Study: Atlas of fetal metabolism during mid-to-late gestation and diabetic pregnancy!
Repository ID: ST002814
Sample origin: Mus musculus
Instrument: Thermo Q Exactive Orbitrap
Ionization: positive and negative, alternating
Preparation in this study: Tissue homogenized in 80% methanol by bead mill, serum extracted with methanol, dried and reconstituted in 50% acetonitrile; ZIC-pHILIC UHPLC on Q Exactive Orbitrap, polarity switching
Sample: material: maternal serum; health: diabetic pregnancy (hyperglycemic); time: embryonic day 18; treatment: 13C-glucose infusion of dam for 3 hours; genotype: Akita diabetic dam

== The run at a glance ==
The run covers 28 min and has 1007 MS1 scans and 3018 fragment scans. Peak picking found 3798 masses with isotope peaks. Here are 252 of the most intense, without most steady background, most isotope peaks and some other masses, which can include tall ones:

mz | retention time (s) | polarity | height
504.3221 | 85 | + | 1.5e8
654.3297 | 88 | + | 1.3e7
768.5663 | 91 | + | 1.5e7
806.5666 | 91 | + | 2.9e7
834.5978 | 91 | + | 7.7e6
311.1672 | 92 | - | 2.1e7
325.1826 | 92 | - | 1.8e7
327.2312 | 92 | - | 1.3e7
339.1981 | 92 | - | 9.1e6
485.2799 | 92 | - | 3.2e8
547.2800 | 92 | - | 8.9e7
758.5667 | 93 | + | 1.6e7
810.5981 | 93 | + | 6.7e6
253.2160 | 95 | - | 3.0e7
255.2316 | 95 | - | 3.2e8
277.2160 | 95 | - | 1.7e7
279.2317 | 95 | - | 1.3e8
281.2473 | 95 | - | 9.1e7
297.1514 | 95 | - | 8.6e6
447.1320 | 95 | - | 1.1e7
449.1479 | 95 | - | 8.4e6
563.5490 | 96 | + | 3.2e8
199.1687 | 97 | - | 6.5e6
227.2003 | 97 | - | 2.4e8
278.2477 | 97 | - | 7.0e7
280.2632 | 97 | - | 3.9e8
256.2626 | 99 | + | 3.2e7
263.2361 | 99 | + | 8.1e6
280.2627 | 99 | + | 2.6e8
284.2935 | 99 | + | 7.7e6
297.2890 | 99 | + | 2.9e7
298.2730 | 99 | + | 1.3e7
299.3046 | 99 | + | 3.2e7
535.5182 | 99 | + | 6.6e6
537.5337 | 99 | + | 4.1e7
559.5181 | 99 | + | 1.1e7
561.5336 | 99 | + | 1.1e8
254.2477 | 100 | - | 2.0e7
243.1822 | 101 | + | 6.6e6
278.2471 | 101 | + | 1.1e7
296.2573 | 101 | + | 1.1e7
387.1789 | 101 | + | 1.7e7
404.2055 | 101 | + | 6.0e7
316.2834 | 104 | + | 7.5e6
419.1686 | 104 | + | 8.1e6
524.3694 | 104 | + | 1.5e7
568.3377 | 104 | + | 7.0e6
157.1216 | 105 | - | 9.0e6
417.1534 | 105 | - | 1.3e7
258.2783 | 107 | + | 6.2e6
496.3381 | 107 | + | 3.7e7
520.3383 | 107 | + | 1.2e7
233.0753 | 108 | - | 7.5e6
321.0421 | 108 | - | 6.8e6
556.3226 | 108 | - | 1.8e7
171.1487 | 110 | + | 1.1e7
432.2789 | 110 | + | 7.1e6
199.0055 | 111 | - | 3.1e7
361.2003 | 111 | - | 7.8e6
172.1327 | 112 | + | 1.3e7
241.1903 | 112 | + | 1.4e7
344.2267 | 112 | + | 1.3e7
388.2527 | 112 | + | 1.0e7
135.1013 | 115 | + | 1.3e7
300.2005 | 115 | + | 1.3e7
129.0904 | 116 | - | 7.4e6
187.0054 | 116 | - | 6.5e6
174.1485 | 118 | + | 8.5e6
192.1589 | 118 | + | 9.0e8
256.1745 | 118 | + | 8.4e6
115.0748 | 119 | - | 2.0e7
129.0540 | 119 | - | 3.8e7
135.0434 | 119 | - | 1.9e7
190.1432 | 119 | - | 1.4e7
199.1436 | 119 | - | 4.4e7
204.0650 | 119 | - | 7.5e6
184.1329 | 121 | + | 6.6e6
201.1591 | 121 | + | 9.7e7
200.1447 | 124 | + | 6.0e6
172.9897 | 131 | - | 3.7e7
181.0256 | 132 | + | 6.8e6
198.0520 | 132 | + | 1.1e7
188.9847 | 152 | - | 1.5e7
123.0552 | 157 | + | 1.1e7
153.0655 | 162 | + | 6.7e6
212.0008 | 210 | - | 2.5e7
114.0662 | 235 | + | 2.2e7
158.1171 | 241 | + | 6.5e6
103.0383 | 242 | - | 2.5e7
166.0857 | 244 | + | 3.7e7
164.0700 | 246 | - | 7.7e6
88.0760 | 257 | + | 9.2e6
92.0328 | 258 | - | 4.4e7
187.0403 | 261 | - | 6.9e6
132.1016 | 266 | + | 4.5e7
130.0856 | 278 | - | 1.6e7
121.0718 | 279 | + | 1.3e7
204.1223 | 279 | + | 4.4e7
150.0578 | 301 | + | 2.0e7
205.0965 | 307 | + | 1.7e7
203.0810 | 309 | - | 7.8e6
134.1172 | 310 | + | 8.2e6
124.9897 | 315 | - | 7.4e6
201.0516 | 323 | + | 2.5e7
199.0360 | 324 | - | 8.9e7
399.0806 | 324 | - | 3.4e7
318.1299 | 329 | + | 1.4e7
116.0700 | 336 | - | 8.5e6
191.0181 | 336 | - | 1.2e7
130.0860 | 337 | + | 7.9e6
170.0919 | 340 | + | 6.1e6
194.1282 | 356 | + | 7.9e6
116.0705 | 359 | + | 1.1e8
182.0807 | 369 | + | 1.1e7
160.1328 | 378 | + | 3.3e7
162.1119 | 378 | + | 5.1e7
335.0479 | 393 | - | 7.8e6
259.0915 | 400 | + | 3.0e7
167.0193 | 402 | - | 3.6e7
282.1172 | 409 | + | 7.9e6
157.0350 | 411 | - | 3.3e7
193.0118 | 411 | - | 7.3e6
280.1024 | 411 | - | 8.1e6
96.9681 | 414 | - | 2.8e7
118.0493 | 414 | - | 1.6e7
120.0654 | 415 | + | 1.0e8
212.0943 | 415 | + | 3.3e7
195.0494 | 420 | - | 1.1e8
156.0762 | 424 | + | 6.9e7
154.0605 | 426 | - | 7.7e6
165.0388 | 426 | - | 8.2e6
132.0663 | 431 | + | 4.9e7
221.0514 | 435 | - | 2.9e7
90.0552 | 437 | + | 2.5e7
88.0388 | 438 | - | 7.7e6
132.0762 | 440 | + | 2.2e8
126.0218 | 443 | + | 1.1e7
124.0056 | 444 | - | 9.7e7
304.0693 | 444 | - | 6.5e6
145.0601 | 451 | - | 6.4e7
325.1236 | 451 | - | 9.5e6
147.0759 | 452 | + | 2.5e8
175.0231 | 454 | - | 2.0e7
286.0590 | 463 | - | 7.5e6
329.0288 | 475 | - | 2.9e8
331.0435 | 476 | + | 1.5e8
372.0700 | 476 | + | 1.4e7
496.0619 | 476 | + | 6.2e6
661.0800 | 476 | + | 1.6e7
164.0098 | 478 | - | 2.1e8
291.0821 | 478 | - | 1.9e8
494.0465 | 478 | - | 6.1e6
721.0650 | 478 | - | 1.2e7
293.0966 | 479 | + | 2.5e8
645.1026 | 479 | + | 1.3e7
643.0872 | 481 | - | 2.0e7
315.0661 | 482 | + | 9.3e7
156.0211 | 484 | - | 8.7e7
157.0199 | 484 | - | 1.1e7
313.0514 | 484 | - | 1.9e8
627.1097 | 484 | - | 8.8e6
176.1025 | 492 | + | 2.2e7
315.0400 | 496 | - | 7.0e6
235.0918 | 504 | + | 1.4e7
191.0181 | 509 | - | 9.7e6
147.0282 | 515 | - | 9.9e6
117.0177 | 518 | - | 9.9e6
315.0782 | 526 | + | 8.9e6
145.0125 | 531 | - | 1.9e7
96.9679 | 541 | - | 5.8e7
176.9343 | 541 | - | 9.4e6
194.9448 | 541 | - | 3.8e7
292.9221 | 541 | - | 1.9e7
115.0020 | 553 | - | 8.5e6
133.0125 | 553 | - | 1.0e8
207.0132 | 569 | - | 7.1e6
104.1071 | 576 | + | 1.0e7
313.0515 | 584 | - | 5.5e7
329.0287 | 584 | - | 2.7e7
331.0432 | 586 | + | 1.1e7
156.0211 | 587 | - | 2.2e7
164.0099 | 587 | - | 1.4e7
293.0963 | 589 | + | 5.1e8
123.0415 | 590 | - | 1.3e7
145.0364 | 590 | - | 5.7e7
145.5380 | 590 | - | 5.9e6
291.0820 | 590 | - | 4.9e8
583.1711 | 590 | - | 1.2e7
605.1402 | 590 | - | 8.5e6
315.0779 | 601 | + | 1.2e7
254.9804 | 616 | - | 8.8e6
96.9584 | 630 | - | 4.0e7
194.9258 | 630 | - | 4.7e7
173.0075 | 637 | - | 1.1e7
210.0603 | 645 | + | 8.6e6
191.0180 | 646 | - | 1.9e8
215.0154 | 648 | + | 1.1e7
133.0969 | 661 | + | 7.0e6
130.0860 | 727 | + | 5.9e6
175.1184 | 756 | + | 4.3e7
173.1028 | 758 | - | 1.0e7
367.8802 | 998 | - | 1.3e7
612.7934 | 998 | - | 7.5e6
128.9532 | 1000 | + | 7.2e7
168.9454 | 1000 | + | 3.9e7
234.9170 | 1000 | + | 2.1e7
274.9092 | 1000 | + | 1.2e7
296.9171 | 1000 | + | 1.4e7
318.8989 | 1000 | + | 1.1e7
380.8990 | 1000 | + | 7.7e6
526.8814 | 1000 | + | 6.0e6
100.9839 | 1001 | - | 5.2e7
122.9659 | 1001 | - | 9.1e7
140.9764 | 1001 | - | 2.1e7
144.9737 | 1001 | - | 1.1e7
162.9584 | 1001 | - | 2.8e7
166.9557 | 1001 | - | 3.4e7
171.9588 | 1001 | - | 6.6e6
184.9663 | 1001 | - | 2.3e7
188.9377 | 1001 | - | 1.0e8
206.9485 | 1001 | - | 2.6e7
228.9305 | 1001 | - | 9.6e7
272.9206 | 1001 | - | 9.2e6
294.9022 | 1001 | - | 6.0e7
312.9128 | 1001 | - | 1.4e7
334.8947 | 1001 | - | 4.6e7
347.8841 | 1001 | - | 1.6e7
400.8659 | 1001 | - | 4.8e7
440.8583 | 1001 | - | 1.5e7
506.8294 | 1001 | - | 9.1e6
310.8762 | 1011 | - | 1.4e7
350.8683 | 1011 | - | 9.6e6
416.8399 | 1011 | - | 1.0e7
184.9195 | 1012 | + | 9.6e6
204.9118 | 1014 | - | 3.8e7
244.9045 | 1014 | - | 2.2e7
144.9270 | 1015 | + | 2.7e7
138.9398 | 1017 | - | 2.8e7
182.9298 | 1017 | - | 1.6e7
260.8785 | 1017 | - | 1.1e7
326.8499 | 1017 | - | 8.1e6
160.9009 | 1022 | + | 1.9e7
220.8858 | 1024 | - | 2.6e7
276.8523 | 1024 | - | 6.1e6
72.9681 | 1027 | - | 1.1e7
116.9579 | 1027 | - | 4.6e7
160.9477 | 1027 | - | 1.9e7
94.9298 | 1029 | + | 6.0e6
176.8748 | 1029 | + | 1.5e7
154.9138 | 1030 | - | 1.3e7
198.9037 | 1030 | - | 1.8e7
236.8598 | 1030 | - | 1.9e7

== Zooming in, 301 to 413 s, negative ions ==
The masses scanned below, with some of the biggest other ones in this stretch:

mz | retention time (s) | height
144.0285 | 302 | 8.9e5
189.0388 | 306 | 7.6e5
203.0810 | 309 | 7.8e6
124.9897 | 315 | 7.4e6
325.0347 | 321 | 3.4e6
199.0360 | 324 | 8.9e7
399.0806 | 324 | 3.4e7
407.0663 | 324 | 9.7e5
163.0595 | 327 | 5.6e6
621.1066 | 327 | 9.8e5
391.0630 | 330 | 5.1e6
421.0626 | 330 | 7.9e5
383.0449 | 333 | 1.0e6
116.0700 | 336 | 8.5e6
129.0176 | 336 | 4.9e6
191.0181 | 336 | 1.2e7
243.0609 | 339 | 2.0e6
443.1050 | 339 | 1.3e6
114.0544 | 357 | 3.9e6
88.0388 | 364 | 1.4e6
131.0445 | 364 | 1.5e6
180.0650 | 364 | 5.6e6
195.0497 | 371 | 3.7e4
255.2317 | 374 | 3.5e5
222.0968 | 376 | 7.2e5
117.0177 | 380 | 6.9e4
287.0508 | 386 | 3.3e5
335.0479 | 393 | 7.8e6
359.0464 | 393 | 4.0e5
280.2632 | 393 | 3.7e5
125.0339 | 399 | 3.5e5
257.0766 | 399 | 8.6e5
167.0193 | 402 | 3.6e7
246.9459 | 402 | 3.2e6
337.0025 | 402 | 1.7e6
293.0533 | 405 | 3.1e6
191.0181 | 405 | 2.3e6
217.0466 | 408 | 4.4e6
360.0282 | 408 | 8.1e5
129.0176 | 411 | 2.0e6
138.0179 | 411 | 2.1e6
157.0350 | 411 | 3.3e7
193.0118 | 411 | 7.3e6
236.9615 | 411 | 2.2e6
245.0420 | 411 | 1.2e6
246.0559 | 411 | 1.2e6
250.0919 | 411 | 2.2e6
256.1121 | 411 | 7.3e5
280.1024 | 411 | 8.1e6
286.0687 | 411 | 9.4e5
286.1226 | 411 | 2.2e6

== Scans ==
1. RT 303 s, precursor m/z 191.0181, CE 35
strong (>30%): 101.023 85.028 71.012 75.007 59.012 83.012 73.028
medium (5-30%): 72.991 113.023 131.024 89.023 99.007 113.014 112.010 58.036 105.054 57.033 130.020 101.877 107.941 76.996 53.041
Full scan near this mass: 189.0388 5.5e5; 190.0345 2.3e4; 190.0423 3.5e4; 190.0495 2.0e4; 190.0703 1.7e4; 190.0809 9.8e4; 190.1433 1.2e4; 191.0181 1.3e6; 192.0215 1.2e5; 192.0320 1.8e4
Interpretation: Likely formula C6H8O7 ([M-H]-, ion C6H7O7-). A better scan would help confirm this. Estimated probability 0.86.
Assigned peaks:
  57.033 C3H5O-
  59.012 C2H3O2-
  71.012 C3H3O2-
  72.991 C2HO3-
  73.028 C3H5O2-
  85.028 C4H5O2-
  89.023 C3H5O3-
  101.023 C4H5O3- (C2H2O4 lost)
Possible structures for C6H8O7 [M-H]- (probability):
  5-[(1S)-1,2-dihydroxyethyl]-3,3-dihydroxyoxolane-2,4-dione, O=C1OC(C(O)CO)C(=O)C1(O)O (0.05)
  Glucaro-1,4-lactone, O=C1OC(C(O)C(=O)O)C(O)C1O (0.04)
  5-[(1S)-1,2-dihydroxyethyl]-3,4,5-trihydroxyfuran-2-one, O=C1OC(O)(C(O)CO)C(O)=C1O (0.03)
  other (0.88)

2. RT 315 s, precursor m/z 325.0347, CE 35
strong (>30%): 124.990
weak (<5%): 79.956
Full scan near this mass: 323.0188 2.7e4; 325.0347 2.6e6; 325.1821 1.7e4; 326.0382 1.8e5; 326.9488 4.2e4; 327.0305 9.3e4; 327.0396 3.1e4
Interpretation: Ranked ion formulas (unconfirmed): C9H15N2O7P2-, score 0.29.

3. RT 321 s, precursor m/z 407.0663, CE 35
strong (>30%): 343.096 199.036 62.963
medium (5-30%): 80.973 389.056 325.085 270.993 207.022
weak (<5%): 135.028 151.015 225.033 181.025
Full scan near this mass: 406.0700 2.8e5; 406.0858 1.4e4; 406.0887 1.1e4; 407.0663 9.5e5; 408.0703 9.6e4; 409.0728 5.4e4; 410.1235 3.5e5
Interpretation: Ranked ion formulas (unconfirmed): C22H16O6P-, score 0.36. Neutral losses: H2O to 389.056.

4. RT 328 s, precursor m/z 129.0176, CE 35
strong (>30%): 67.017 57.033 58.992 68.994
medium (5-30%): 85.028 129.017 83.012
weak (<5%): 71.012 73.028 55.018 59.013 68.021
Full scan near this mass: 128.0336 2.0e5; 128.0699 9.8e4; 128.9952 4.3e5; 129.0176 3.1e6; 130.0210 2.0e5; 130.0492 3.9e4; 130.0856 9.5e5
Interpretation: Composition C5H5O4-; not identified further. A better scan would help confirm this. Estimated probability 0.95.
Assigned peaks:
  57.033 C3H5O- (C2O3 lost)
  67.017 C4H3O- (CH2O3 lost)
  83.012 C4H3O2- (CH2O2 lost)
  85.028 C4H5O2- (CO2 lost)

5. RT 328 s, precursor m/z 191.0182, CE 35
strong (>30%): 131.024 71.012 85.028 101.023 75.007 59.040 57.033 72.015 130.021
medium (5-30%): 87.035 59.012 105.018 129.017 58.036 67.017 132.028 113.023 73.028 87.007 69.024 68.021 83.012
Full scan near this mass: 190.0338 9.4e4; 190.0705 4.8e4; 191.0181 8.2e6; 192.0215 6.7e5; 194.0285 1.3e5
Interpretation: Composition C6H7O7-; not identified further. Some main peaks are unassigned, so the spectrum may be mixed.

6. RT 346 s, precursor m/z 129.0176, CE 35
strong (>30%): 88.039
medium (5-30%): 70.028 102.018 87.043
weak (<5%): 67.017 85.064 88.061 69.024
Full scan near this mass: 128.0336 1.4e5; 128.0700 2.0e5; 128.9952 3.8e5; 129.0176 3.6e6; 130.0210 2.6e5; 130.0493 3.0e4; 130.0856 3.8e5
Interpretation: Best ion formula, uncertain: C5H5O4-. Possibly formed in the source. Some main peaks are unassigned, so the spectrum may be mixed.

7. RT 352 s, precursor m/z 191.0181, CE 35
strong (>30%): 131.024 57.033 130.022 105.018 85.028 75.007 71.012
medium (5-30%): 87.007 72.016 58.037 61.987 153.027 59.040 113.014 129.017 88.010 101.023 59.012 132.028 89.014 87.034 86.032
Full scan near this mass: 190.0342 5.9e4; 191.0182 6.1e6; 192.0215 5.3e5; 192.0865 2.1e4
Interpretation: Composition C6H7O7-; not identified further. Some main peaks are unassigned, so the spectrum may be mixed.

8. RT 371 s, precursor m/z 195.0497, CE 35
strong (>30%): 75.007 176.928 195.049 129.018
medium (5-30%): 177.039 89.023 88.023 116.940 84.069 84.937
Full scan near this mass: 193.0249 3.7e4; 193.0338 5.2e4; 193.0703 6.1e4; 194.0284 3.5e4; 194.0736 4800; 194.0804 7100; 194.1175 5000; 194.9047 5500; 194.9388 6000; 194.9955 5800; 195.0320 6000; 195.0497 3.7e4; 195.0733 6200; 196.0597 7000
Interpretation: Composition C6H11O7-; not identified further.

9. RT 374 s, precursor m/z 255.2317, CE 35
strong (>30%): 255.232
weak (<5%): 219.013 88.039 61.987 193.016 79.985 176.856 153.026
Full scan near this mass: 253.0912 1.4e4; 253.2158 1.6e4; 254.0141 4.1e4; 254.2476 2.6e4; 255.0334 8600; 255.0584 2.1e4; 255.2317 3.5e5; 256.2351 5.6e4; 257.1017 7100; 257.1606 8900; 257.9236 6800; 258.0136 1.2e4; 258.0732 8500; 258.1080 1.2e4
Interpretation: Composition C16H31O2-; not identified further.

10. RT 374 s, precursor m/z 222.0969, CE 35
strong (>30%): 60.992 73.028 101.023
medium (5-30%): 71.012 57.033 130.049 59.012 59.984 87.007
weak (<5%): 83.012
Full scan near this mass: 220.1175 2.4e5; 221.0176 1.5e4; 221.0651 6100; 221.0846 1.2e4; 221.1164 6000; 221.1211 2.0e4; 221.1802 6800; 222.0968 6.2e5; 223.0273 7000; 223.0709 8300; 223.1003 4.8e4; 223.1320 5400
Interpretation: Low-mass fragments fit 87.007 C3H3O3-, 73.028 C3H5O2-, 71.012 C3H3O2-, 59.012 C2H3O2-, 57.033 C3H5O-.

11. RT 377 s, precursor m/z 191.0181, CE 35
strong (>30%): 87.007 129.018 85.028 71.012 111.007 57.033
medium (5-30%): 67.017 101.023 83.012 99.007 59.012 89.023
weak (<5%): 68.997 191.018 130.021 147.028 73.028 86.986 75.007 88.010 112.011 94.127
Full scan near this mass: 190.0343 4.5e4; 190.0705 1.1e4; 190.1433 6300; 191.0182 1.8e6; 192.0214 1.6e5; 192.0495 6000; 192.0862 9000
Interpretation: Tentatively Citric acid, O=C(O)CC(O)(CC(=O)O)C(=O)O (C6H8O7, [M-H]-). Estimated probability 0.66.
Assigned peaks:
  57.033 C3H5O-
  59.012 C2H3O2-
  67.017 C4H3O-
  68.997 C3HO2-
  71.012 C3H3O2-
  83.012 C4H3O2-
  85.028 C4H5O2-
  87.007 C3H3O3-
  89.023 C3H5O3-
  99.007 C4H3O3- (C2H4O4 lost)
  111.007 C5H3O3- (CH4O4 lost)
  191.018 precursor
Possible structures for C6H8O7 [M-H]- (probability):
  Citric acid, O=C(O)CC(O)(CC(=O)O)C(=O)O (0.66)
  Glucaro-1,4-lactone, O=C1OC(C(O)C(=O)O)C(O)C1O (0.05)
  other (0.29)

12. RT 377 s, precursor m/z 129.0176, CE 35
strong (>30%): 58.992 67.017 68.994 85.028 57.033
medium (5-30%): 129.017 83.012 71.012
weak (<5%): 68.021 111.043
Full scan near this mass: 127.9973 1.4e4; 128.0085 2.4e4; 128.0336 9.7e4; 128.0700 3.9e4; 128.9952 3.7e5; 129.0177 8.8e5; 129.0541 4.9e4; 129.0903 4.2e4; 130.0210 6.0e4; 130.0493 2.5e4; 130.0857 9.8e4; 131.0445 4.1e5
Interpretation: Composition C5H5O4-; not identified further. A better scan would help confirm this.

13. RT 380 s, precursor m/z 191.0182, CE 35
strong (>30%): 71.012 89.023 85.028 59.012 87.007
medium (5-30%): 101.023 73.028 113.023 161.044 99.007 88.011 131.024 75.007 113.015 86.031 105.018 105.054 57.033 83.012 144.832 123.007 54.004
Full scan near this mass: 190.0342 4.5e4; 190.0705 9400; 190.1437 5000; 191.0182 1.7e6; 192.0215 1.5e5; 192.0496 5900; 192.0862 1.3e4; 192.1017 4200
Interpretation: Likely formula C6H8O7 ([M-H]-, ion C6H7O7-). A better scan would help confirm this. Estimated probability 0.82.
Assigned peaks:
  57.033 C3H5O-
  59.012 C2H3O2-
  71.012 C3H3O2-
  75.007 C2H3O3-
  85.028 C4H5O2-
  87.007 C3H3O3-
  89.023 C3H5O3-
  99.007 C4H3O3- (C2H4O4 lost)
  113.023 C5H5O3- (CH2O4 lost)
Possible structures for C6H8O7 [M-H]- (probability):
  Glucaro-1,4-lactone, O=C1OC(C(O)C(=O)O)C(O)C1O (0.18)
  4,5-dehydro-glucuronic acid, O=C(O)C1=C(O)C(O)C(O)C(O)O1 (0.11)
  Citric acid, O=C(O)CC(O)(CC(=O)O)C(=O)O (0.06)
  galactaro-1,5-lactone, O=C1OC(C(=O)O)C(O)C(O)C1O (0.05)
  other (0.60)

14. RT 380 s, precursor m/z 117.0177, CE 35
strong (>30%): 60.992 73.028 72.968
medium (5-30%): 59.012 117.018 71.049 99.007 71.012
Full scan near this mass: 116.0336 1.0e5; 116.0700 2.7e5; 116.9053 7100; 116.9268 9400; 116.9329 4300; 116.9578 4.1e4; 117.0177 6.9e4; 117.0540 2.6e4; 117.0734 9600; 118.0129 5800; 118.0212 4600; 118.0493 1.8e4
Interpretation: Neutral losses: CO2 to 73.028. Low-mass fragments fit 73.028 C3H5O2-, 59.012 C2H3O2-. The spectrum may be mixed.

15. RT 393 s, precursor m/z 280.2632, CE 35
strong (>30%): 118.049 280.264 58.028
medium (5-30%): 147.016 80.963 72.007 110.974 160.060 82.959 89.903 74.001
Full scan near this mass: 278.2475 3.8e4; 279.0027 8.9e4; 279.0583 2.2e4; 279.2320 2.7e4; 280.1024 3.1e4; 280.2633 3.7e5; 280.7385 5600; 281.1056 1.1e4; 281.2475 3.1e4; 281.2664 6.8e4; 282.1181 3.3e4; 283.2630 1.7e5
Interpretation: Best ion formula, uncertain: C18H34NO-.

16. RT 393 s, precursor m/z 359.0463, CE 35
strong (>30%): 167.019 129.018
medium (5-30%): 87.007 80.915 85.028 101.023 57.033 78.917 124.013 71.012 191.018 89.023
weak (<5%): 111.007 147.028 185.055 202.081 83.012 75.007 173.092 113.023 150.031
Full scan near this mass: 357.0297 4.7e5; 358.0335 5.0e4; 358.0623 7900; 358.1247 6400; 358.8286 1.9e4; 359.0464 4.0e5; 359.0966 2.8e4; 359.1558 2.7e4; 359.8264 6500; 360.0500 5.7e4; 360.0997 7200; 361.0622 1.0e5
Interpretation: Low-mass fragments fit 71.012 C3H3O2-, 57.033 C3H5O-.

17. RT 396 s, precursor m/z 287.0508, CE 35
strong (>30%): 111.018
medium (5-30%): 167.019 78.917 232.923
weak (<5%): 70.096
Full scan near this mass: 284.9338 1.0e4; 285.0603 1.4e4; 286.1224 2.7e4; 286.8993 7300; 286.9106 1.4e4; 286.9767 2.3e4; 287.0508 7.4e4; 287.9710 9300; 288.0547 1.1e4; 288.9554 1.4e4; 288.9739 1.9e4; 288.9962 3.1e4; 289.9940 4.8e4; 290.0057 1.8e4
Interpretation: Best ion formula, uncertain: C10H11N2O8-. A better scan would help confirm this. Estimated probability 0.74.
Assigned peaks:
  111.018 C4H3N2O2-
  167.019 C4H7O7-
Possible structures for C10H12N2O8 [M-H]- (probability):
  Orotidine, O=C(O)c1cc(=O)[nH]c(=O)n1C1OC(CO)C(O)C1O (0.10)
  other (0.90)

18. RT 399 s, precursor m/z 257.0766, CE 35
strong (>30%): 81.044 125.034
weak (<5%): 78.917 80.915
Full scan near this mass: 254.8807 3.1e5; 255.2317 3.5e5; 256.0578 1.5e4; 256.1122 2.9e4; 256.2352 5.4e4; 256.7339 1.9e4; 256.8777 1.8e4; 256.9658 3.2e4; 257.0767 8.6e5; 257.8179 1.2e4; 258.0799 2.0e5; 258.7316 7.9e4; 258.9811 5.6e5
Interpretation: Best ion formula, uncertain: C10H13N2O6-. Estimated probability 0.59.
Assigned peaks:
  81.044 C4H5N2-
Possible structures for C10H14N2O6 [M-H]- (probability):
  Imidazoleacetic acid riboside, O=C(O)Cc1cn(C2OC(CO)C(O)C2O)cn1 (0.11)
  other (0.89)

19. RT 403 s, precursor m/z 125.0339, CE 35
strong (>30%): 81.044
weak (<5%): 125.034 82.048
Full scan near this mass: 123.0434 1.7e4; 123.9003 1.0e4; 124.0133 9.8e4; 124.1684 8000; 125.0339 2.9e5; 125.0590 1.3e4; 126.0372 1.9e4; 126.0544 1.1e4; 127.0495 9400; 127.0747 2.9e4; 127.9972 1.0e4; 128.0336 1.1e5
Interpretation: Appears at about the same time as scan 18, whose fragments include this mass, so it may be a piece formed before the scan. From this scan alone: Ranked ion formulas (unconfirmed): C5H5N2O2-, score 0.79. The first would be C5H6N2O2 as [M-H]-. Neutral losses: CO2 to 81.044.

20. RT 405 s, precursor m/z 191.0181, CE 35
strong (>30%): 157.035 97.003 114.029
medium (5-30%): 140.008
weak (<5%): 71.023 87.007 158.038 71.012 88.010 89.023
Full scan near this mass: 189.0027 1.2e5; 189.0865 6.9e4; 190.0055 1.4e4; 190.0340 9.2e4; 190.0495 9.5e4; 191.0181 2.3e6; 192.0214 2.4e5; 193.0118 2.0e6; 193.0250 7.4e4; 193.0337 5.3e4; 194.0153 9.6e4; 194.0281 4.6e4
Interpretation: Composition C6H7O7-; not identified further. A better scan would help confirm this. Some main peaks are unassigned, so the spectrum may be mixed.

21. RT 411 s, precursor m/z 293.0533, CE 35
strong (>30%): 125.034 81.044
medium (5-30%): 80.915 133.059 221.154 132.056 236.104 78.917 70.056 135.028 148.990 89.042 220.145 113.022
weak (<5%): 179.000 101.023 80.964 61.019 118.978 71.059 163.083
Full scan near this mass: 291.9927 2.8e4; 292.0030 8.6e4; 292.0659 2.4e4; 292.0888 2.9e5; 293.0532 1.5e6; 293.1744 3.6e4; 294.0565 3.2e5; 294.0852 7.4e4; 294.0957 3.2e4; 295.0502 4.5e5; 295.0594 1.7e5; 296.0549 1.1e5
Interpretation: Best ion formula, uncertain: C10H14ClN2O6-. This spectrum alone may not be enough to confirm it. Estimated probability 0.73.
Assigned peaks:
  81.044 C4H5N2-
  101.023 C4H5O3-
  135.028 C4H7O5-
  179.000 C8H4ClN2O-
Possible structures for C10H14N2O6 [M+Cl]- (probability):
  5-Methyluridine, Cc1cn(C2OC(CO)C(O)C2O)c(=O)[nH]c1=O (0.29)
  3-Methyluridine, Cn1c(=O)ccn(C2OC(CO)C(O)C2O)c1=O (0.03)
  other (0.68)

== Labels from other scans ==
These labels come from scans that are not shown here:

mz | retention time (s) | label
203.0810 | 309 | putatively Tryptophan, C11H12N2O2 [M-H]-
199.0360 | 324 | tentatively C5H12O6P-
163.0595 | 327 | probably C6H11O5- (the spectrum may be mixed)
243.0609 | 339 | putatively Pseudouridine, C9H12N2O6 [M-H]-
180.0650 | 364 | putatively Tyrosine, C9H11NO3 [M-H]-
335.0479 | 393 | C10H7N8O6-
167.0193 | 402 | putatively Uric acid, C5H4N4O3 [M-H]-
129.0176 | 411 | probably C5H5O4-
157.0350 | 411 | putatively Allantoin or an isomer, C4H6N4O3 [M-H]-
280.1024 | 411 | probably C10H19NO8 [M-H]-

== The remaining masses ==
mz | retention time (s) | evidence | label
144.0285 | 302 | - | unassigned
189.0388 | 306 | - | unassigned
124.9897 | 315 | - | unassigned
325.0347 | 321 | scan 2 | unassigned
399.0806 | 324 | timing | probably [2M-H]- of the molecule that gives 199.0360 (tentatively C5H13O6P)
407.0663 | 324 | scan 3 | unassigned
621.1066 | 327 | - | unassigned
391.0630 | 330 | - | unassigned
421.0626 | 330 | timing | probably [2M+Na-2H]- of the molecule that gives 199.0360 (tentatively C5H13O6P)
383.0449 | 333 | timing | probably [2M-H]- of the molecule that gives 191.0181 (tentatively Citric acid)
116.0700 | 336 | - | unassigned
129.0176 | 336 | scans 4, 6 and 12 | probably C5H5O4-
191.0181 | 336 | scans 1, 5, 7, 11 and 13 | tentatively Citric acid, C6H8O7 [M-H]-
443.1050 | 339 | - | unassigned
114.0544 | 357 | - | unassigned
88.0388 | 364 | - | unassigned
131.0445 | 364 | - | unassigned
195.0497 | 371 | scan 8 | probably C6H11O7-
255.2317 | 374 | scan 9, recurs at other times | probably C16H31O2- (perhaps background, or a peak's tail)
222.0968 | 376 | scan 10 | unassigned
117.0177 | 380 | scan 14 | unassigned
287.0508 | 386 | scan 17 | tentatively C10H11N2O8-
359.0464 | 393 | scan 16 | unassigned
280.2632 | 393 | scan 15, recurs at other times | tentatively C18H34NO- (perhaps background, or a peak's tail)
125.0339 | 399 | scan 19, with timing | probably an in-source fragment of the molecule that gives 257.0766 (tentatively C10H13N2O6-)
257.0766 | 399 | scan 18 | tentatively C10H13N2O6-
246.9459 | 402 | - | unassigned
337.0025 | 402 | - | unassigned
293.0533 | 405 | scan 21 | tentatively C10H14ClN2O6-
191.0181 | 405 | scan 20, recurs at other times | probably C6H7O7- (the spectrum may be mixed) (perhaps background, or a peak's tail)
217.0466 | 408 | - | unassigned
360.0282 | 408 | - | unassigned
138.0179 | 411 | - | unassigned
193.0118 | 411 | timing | probably [M+Cl]- of the molecule that gives 157.0350 (putatively Allantoin or an isomer)
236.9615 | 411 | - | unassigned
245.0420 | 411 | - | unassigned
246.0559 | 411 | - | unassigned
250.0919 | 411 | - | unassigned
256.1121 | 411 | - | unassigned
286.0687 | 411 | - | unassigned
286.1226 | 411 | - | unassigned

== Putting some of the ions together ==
- At 324 s, 3 masses probably come from one molecule, C5H13O6P: 199.0360 [M-H]-, 399.0806 [2M-H]- and 421.0626 [2M+Na-2H]-.
- At 336 s, 2 masses probably come from one molecule, tentatively Citric acid (C6H8O7): 191.0181 [M-H]- and 383.0449 [2M-H]-.
- At 411 s, 2 masses probably come from one molecule, putatively Allantoin or an isomer (C4H6N4O3): 157.0350 [M-H]- and 193.0118 [M+Cl]-.